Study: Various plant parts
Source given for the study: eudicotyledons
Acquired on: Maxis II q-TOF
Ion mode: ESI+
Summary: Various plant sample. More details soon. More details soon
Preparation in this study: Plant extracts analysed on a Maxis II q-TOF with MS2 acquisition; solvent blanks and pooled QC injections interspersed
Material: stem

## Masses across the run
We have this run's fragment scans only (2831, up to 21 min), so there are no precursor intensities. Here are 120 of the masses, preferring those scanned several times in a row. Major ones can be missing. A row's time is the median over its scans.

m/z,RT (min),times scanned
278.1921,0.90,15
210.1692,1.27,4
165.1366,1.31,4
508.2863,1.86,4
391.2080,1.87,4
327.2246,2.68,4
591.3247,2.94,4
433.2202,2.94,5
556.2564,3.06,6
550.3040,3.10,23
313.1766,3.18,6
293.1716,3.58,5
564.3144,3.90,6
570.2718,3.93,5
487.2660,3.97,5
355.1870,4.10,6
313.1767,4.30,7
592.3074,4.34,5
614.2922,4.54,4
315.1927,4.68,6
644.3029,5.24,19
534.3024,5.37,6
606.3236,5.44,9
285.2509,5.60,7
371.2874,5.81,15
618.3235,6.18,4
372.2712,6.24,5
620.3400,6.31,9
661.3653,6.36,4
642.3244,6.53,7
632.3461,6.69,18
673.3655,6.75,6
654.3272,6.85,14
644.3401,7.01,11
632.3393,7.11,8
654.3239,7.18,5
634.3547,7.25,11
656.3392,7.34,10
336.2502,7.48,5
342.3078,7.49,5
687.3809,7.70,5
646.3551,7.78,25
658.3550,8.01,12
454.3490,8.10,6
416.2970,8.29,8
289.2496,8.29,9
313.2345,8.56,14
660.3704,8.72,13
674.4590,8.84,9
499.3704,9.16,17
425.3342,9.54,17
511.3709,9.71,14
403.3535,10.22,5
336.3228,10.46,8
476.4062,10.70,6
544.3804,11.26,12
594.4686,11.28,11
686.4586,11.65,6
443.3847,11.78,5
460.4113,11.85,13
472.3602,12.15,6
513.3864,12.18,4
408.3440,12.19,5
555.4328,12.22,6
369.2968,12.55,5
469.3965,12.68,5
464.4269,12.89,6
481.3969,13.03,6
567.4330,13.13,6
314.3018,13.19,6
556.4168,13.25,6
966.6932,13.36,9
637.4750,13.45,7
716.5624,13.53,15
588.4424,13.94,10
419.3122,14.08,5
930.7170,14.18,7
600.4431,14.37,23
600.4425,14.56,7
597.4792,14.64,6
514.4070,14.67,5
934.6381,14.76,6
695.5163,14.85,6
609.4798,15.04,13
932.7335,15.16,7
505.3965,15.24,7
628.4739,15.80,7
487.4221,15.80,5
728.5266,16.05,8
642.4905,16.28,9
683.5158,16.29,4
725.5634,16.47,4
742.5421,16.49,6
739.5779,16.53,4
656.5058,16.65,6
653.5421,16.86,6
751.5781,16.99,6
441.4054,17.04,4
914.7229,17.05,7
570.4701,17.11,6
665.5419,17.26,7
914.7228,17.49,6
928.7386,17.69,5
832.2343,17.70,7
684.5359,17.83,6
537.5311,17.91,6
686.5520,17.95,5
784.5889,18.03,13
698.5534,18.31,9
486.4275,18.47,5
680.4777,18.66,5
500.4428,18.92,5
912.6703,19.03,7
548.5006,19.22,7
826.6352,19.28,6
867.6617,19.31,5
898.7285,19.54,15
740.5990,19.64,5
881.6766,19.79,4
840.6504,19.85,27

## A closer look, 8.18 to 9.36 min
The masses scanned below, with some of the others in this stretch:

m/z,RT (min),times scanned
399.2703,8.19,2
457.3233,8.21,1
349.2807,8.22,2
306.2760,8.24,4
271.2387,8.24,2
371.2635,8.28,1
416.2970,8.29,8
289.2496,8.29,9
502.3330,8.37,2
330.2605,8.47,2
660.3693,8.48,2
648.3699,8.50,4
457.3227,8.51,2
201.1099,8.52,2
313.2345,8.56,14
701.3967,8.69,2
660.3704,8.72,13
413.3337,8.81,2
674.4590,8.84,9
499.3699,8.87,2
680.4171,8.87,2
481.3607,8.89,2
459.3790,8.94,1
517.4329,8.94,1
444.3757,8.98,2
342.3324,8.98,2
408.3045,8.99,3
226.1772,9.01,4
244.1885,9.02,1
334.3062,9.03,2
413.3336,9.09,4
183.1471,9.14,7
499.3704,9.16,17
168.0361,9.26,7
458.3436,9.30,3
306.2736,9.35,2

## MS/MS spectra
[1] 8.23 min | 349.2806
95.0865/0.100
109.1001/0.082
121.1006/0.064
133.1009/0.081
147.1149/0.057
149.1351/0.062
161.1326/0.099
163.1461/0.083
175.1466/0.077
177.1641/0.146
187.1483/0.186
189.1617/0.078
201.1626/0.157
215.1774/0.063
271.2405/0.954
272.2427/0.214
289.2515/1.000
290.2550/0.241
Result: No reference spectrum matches. No formula scored well. Fragments with one fitting formula: 95.0865 C7H11+.

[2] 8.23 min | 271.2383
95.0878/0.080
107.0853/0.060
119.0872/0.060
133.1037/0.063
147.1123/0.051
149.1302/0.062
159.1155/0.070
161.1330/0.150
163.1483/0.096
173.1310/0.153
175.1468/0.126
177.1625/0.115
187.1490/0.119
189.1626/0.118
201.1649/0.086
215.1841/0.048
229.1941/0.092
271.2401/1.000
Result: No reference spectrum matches. Formula candidates: C15H31N2O2+, score 0.09. Fragments with one fitting formula: 163.1483 C12H19+.

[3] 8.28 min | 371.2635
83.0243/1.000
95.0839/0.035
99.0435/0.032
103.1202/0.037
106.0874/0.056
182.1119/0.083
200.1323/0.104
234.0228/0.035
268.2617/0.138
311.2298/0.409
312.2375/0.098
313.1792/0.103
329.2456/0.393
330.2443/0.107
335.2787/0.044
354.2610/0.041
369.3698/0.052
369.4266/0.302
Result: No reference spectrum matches. No formula scored well. Fragments with one fitting formula: 106.0874 C4H12NO2+, 83.0243 C3H3N2O+.

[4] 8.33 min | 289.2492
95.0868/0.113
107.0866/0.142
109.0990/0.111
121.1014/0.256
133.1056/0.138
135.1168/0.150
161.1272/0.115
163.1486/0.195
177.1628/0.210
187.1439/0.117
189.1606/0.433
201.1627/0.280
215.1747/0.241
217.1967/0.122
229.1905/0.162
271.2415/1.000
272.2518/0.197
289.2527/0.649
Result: Ion formula C20H33O+; adduct and structure open.
Peak formulas, by exact mass: 95.0868: C7H11+ (loss of C13H22O); 107.0866: C8H11+ (loss of C12H22O); 109.0990: C8H13+ (loss of C12H20O); 121.1014: C9H13+ (loss of C11H20O); 135.1168: C10H15+ (loss of C10H18O); 163.1486: C12H19+ (loss of C8H14O); 177.1628: C13H21+ (loss of C7H12O); 201.1627: C15H21+ (loss of C5H12O); 217.1967: C16H25+ (loss of C4H8O); 271.2415: C20H31+ (loss of H2O); 289.2527: precursor

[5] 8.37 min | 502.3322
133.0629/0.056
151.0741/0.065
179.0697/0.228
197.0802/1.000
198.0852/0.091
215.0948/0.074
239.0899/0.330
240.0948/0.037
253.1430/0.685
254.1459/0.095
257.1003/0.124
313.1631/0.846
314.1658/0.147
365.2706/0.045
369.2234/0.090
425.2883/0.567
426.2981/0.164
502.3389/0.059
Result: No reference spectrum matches. Formula candidates: C25H48N3O5S+, score 0.17; C24H49NNaO8+, score 0.12.

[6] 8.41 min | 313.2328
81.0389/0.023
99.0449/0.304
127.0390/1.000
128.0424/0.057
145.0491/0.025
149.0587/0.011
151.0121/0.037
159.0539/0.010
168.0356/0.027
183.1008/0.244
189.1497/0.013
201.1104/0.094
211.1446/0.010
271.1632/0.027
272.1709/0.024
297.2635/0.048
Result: C18H33O4+; most likely C18H32O4 as [M+H]+. No structure assigned. Class: Fatty Acyls.
Peak formulas, by exact mass: 99.0449: C5H7O2+; 127.0390: C6H7O3+ (loss of C12H26O); 183.1008: C10H15O3+ (loss of C8H18O); 201.1104: C10H17O4+ (loss of C8H16)

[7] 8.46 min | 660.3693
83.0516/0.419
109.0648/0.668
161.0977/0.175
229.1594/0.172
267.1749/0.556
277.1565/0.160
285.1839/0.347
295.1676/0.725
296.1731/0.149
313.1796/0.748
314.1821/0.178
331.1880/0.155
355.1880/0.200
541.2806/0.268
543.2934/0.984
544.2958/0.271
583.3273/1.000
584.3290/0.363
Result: C36H54NO10+; most likely C36H50O10 as [M+NH4]+. No structure assigned.
Peak formulas, by exact mass: 109.0648: C7H9O+; 229.1594: C16H21O+; 267.1749: C19H23O+; 277.1565: C20H21O+; 285.1839: C19H25O2+; 295.1676: C20H23O2+; 313.1796: C20H25O3+; 331.1880: C20H27O4+; 355.1880: C22H27O4+; 541.2806: C31H41O8+ (loss of C5H13NO2); 543.2934: C31H43O8+ (loss of C5H11NO2); 583.3273: C34H47O8+ (loss of C2H7NO2)

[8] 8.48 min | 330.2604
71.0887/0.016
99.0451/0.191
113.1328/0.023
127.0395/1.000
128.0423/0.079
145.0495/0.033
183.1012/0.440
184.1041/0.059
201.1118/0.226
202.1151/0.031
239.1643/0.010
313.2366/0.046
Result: C18H36NO4+; most likely C18H32O4 as [M+NH4]+. No structure assigned.
Peak formulas, by exact mass: 99.0451: C5H7O2+; 127.0395: C6H7O3+; 201.1118: C10H17O4+ (loss of C8H19N); 313.2366: C18H33O4+ (loss of NH3)

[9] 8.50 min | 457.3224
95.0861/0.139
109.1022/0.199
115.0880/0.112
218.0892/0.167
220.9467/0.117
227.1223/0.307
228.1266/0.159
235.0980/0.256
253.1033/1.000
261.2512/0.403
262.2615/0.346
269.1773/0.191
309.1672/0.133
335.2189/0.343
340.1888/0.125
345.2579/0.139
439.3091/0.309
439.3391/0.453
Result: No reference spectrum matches. No formula scored well. Mass differences fit H2O to 439.3091. Fragments with one fitting formula: 115.0880 C5H11N2O+, 109.1022 C8H13+, 95.0861 C7H11+.

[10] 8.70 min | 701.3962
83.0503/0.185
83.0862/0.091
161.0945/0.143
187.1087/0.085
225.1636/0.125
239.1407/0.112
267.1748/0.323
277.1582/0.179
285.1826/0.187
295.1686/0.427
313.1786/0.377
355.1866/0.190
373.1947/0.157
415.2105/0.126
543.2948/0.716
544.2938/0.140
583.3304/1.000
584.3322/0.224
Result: Tentative composition C38H57N2O10+. Another ion of the same compound would help confirm this.
Peak formulas, by exact mass: 83.0503: C5H7O+; 83.0862: C6H11+; 161.0945: C11H13O+; 187.1087: C8H15N2O3+; 225.1636: C17H21+; 267.1748: C19H23O+; 277.1582: C20H21O+; 295.1686: C20H23O2+; 544.2938: C30H42NO8+ (loss of C8H15NO2)

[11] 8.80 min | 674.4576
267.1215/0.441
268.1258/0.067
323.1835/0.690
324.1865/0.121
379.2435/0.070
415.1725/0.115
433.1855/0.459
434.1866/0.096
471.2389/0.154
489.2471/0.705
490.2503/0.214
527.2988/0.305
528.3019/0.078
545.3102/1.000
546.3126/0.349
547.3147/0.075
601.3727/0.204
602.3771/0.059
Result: C39H64NO8+; most likely C39H60O8 as [M+NH4]+. No structure assigned. Class: Benzene and substituted derivatives.
Peak formulas, by exact mass: 267.1215: C14H19O5+; 323.1835: C18H27O5+; 379.2435: C22H35O5+; 433.1855: C23H29O8+; 489.2471: C27H37O8+ (loss of C12H27N); 545.3102: C31H45O8+ (loss of C8H19N); 601.3727: C35H53O8+ (loss of C4H11N)
Structure candidates for C39H60O8 [M+NH4]+, most likely first: CC(C)(C)c1cc(CCC(=O)OCC(CO)(CO)COC(=O)CCc2cc(C(C)(C)C)c(O)c(C(C)(C)C)c2)cc(C(C)(C)C)c1O: 54%; something else: 46%

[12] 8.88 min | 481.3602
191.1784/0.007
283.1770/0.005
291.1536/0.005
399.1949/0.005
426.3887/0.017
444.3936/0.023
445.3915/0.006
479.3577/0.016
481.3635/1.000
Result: Tentative composition C30H50NaO3+. Another ion of the same compound would help confirm this.

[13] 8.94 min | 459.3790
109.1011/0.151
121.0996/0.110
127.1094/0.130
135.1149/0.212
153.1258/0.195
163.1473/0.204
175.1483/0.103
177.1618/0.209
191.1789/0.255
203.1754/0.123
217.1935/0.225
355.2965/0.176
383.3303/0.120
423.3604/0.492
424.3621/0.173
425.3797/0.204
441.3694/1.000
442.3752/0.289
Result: Tentative composition C30H51O3+.
Peak formulas, by exact mass: 109.1011: C8H13+; 121.0996: C9H13+; 135.1149: C10H15+; 153.1258: C10H17O+; 163.1473: C12H19+; 175.1483: C13H19+; 177.1618: C13H21+; 191.1789: C14H23+; 217.1935: C16H25+; 355.2965: C25H39O+ (loss of C5H12O2); 383.3303: C27H43O+ (loss of C3H8O2); 423.3604: C30H47O+ (loss of 2 H2O); 441.3694: C30H49O2+ (loss of H2O)

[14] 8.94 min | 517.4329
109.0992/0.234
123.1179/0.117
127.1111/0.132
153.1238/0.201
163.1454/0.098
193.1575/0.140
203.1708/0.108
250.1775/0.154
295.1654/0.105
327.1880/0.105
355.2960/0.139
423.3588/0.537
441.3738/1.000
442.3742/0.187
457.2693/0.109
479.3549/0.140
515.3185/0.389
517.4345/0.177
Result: Tentative composition C32H57N2O3+. Another ion of the same compound would help confirm this.
Peak formulas, by exact mass: 109.0992: C8H13+; 123.1179: C9H15+; 127.1111: C8H15O+; 163.1454: C7H19N2O2+; 193.1575: C13H21O+; 250.1775: C15H24NO2+; 441.3738: C30H49O2+ (loss of C2H8N2O); 517.4345: precursor

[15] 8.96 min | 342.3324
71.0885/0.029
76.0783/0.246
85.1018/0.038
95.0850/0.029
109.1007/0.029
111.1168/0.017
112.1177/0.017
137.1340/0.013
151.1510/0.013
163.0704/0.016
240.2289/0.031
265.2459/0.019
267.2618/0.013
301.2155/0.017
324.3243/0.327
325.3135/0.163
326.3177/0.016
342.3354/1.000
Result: Tentative composition C21H44NO2+. This scan alone may not settle the call.

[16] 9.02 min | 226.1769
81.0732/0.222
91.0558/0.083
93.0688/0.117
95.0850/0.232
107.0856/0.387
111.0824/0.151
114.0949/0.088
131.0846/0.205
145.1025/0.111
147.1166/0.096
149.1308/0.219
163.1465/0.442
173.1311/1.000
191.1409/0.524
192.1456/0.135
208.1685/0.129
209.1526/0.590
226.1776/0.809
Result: Ion formula C13H24NO2+; adduct and structure open.
Peak formulas, by exact mass: 91.0558: C7H7+; 93.0688: C7H9+ (loss of C6H15NO2); 95.0850: C7H11+ (loss of C6H13NO2); 107.0856: C8H11+ (loss of C5H13NO2); 131.0846: C10H11+; 145.1025: C11H13+; 147.1166: C11H15+; 149.1308: C11H17+ (loss of C2H7NO2); 163.1465: C12H19+ (loss of CH5NO2); 173.1311: C13H17+ (loss of 2 H2O + NH3); 191.1409: C13H19O+ (loss of H2O + NH3); 208.1685: C13H22NO+ (loss of H2O); 209.1526: C13H21O2+ (loss of NH3); 226.1776: precursor

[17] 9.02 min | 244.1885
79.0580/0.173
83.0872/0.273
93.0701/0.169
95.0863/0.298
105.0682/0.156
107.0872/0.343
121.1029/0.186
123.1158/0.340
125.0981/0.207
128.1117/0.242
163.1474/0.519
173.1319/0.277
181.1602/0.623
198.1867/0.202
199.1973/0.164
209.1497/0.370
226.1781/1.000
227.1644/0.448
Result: Tentative composition C13H26NO3+.
Peak formulas, by exact mass: 83.0872: C6H11+ (loss of C7H15NO3); 93.0701: C7H9+; 95.0863: C7H11+ (loss of C6H15NO3); 105.0682: C8H9+; 107.0872: C8H11+; 123.1158: C9H15+ (loss of C4H11NO3); 163.1474: C12H19+; 173.1319: C13H17+; 181.1602: C12H21O+ (loss of CH5NO2); 198.1867: C12H24NO+ (loss of CH2O2); 226.1781: C13H24NO2+ (loss of H2O); 227.1644: C13H23O3+ (loss of NH3)

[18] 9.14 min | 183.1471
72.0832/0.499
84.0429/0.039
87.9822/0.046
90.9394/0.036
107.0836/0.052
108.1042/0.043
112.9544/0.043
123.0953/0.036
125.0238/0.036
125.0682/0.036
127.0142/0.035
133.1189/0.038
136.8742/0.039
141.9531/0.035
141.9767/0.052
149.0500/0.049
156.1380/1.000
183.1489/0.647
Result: C10H19N2O+; most likely C10H18N2O as [M+H]+. No structure assigned. This scan alone may not settle the call.
Peak formulas, by exact mass: 107.0836: C8H11+ (loss of C2H8N2O); 156.1380: C9H18NO+ (loss of HCN); 183.1489: precursor

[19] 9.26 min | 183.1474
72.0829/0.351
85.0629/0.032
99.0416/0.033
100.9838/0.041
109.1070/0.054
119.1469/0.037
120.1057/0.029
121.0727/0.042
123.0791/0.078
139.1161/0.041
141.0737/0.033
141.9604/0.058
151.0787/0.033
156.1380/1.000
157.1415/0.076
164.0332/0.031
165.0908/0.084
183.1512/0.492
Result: C10H19N2O+; most likely C10H18N2O as [M+H]+. No structure assigned. This scan alone may not settle the call.
Peak formulas, by exact mass: 123.0791: C8H11O+ (loss of C2H8N2); 156.1380: C9H18NO+ (loss of HCN)

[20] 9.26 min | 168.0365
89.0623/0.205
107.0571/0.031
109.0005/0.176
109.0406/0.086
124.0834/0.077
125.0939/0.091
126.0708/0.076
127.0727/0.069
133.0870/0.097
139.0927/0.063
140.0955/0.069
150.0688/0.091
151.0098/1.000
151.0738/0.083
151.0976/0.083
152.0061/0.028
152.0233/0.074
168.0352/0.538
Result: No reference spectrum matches. Formula candidates: C4H7N3NaO3+, score 0.10. Mass differences fit NH3 to 151.0098.

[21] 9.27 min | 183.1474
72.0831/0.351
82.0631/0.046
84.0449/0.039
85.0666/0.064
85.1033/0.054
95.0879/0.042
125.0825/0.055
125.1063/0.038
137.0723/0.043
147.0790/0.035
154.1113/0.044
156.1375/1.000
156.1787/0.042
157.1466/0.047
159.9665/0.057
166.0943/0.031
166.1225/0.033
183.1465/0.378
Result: C10H19N2O+; most likely C10H18N2O as [M+H]+. No structure assigned. This scan alone may not settle the call.
Peak formulas, by exact mass: 82.0631: C5H8N+ (loss of C5H11NO); 156.1375: C9H18NO+ (loss of HCN)
Structure candidates, most likely first: N-(1-cyano-2-methylpropyl)-3-methylbutanamide, CC(C)CC(=O)NC(C#N)C(C)C as [M+H]+: 7%; Valrocemide, CCCC(CCC)C(=O)NCC(N)=O as [M+H-H2O]+: 4%; N-(1-cyano-2-methylpropyl)-2,2-dimethylpropanamide, CC(C)C(C#N)NC(=O)C(C)(C)C as [M+H]+: 3%; something else: 86%

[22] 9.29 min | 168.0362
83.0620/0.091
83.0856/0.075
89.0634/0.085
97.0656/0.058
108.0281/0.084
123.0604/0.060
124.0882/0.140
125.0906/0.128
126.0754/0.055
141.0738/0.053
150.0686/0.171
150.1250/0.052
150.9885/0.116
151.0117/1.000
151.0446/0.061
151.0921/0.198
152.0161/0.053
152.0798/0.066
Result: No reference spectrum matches. No formula scored well.

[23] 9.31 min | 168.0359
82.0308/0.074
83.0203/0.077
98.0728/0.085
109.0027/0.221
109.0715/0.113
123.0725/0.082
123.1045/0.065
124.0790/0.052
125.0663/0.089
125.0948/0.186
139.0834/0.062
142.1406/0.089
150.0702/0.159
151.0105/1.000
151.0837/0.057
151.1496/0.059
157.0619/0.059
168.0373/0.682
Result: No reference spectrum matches. No formula scored well. Mass differences fit NH3 to 151.0105.

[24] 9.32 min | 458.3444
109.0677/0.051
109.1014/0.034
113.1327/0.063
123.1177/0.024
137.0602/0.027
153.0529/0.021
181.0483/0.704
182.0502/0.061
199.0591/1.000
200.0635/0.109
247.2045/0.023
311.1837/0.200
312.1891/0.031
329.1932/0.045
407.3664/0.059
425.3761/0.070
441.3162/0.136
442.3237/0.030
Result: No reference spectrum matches. No formula scored well. Mass differences fit NH3 to 441.3162. Fragments with one fitting formula: 113.1327 C8H17+.

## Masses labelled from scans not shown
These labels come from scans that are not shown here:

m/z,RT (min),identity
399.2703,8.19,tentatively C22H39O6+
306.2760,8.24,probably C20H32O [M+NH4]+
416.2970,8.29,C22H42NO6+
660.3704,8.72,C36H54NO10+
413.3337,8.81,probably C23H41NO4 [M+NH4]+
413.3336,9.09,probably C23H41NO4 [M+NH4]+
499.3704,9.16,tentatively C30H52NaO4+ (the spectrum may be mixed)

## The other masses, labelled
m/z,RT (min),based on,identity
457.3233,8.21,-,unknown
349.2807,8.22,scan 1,unknown
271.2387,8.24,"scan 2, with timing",probably [M+H-H2O]+ of the molecule that gives 306.2760 (C20H32O)
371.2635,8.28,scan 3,unknown
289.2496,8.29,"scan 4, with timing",probably [M+H]+ of the molecule that gives 306.2760 (C20H32O)
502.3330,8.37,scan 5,unknown
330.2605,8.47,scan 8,probably C18H32O4 [M+NH4]+
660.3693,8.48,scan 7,probably C36H50O10 [M+NH4]+
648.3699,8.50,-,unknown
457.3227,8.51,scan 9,unknown
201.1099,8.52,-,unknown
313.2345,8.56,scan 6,probably C18H32O4 [M+H]+
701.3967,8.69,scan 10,tentatively C38H57N2O10+
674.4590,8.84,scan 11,probably C39H60O8 [M+NH4]+
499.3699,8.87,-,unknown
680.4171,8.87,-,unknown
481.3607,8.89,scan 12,tentatively C30H50NaO3+
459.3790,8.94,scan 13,tentatively C30H51O3+
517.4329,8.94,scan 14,tentatively C32H57N2O3+
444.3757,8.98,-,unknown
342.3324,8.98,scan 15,tentatively C21H44NO2+
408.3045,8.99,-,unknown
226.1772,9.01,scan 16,C13H24NO2+
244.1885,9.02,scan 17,tentatively C13H26NO3+
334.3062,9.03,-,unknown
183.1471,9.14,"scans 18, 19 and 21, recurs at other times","probably C10H18N2O [M+H]+ (perhaps background, or a peak's tail)"
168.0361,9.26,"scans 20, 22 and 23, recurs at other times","unknown (perhaps background, or a peak's tail)"
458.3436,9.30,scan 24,unknown
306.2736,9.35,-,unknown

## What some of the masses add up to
- At 8.24 min, 3 masses probably come from one molecule, C20H32O: 306.2760 [M+NH4]+, 289.2496 [M+H]+ and 271.2387 [M+H-H2O]+.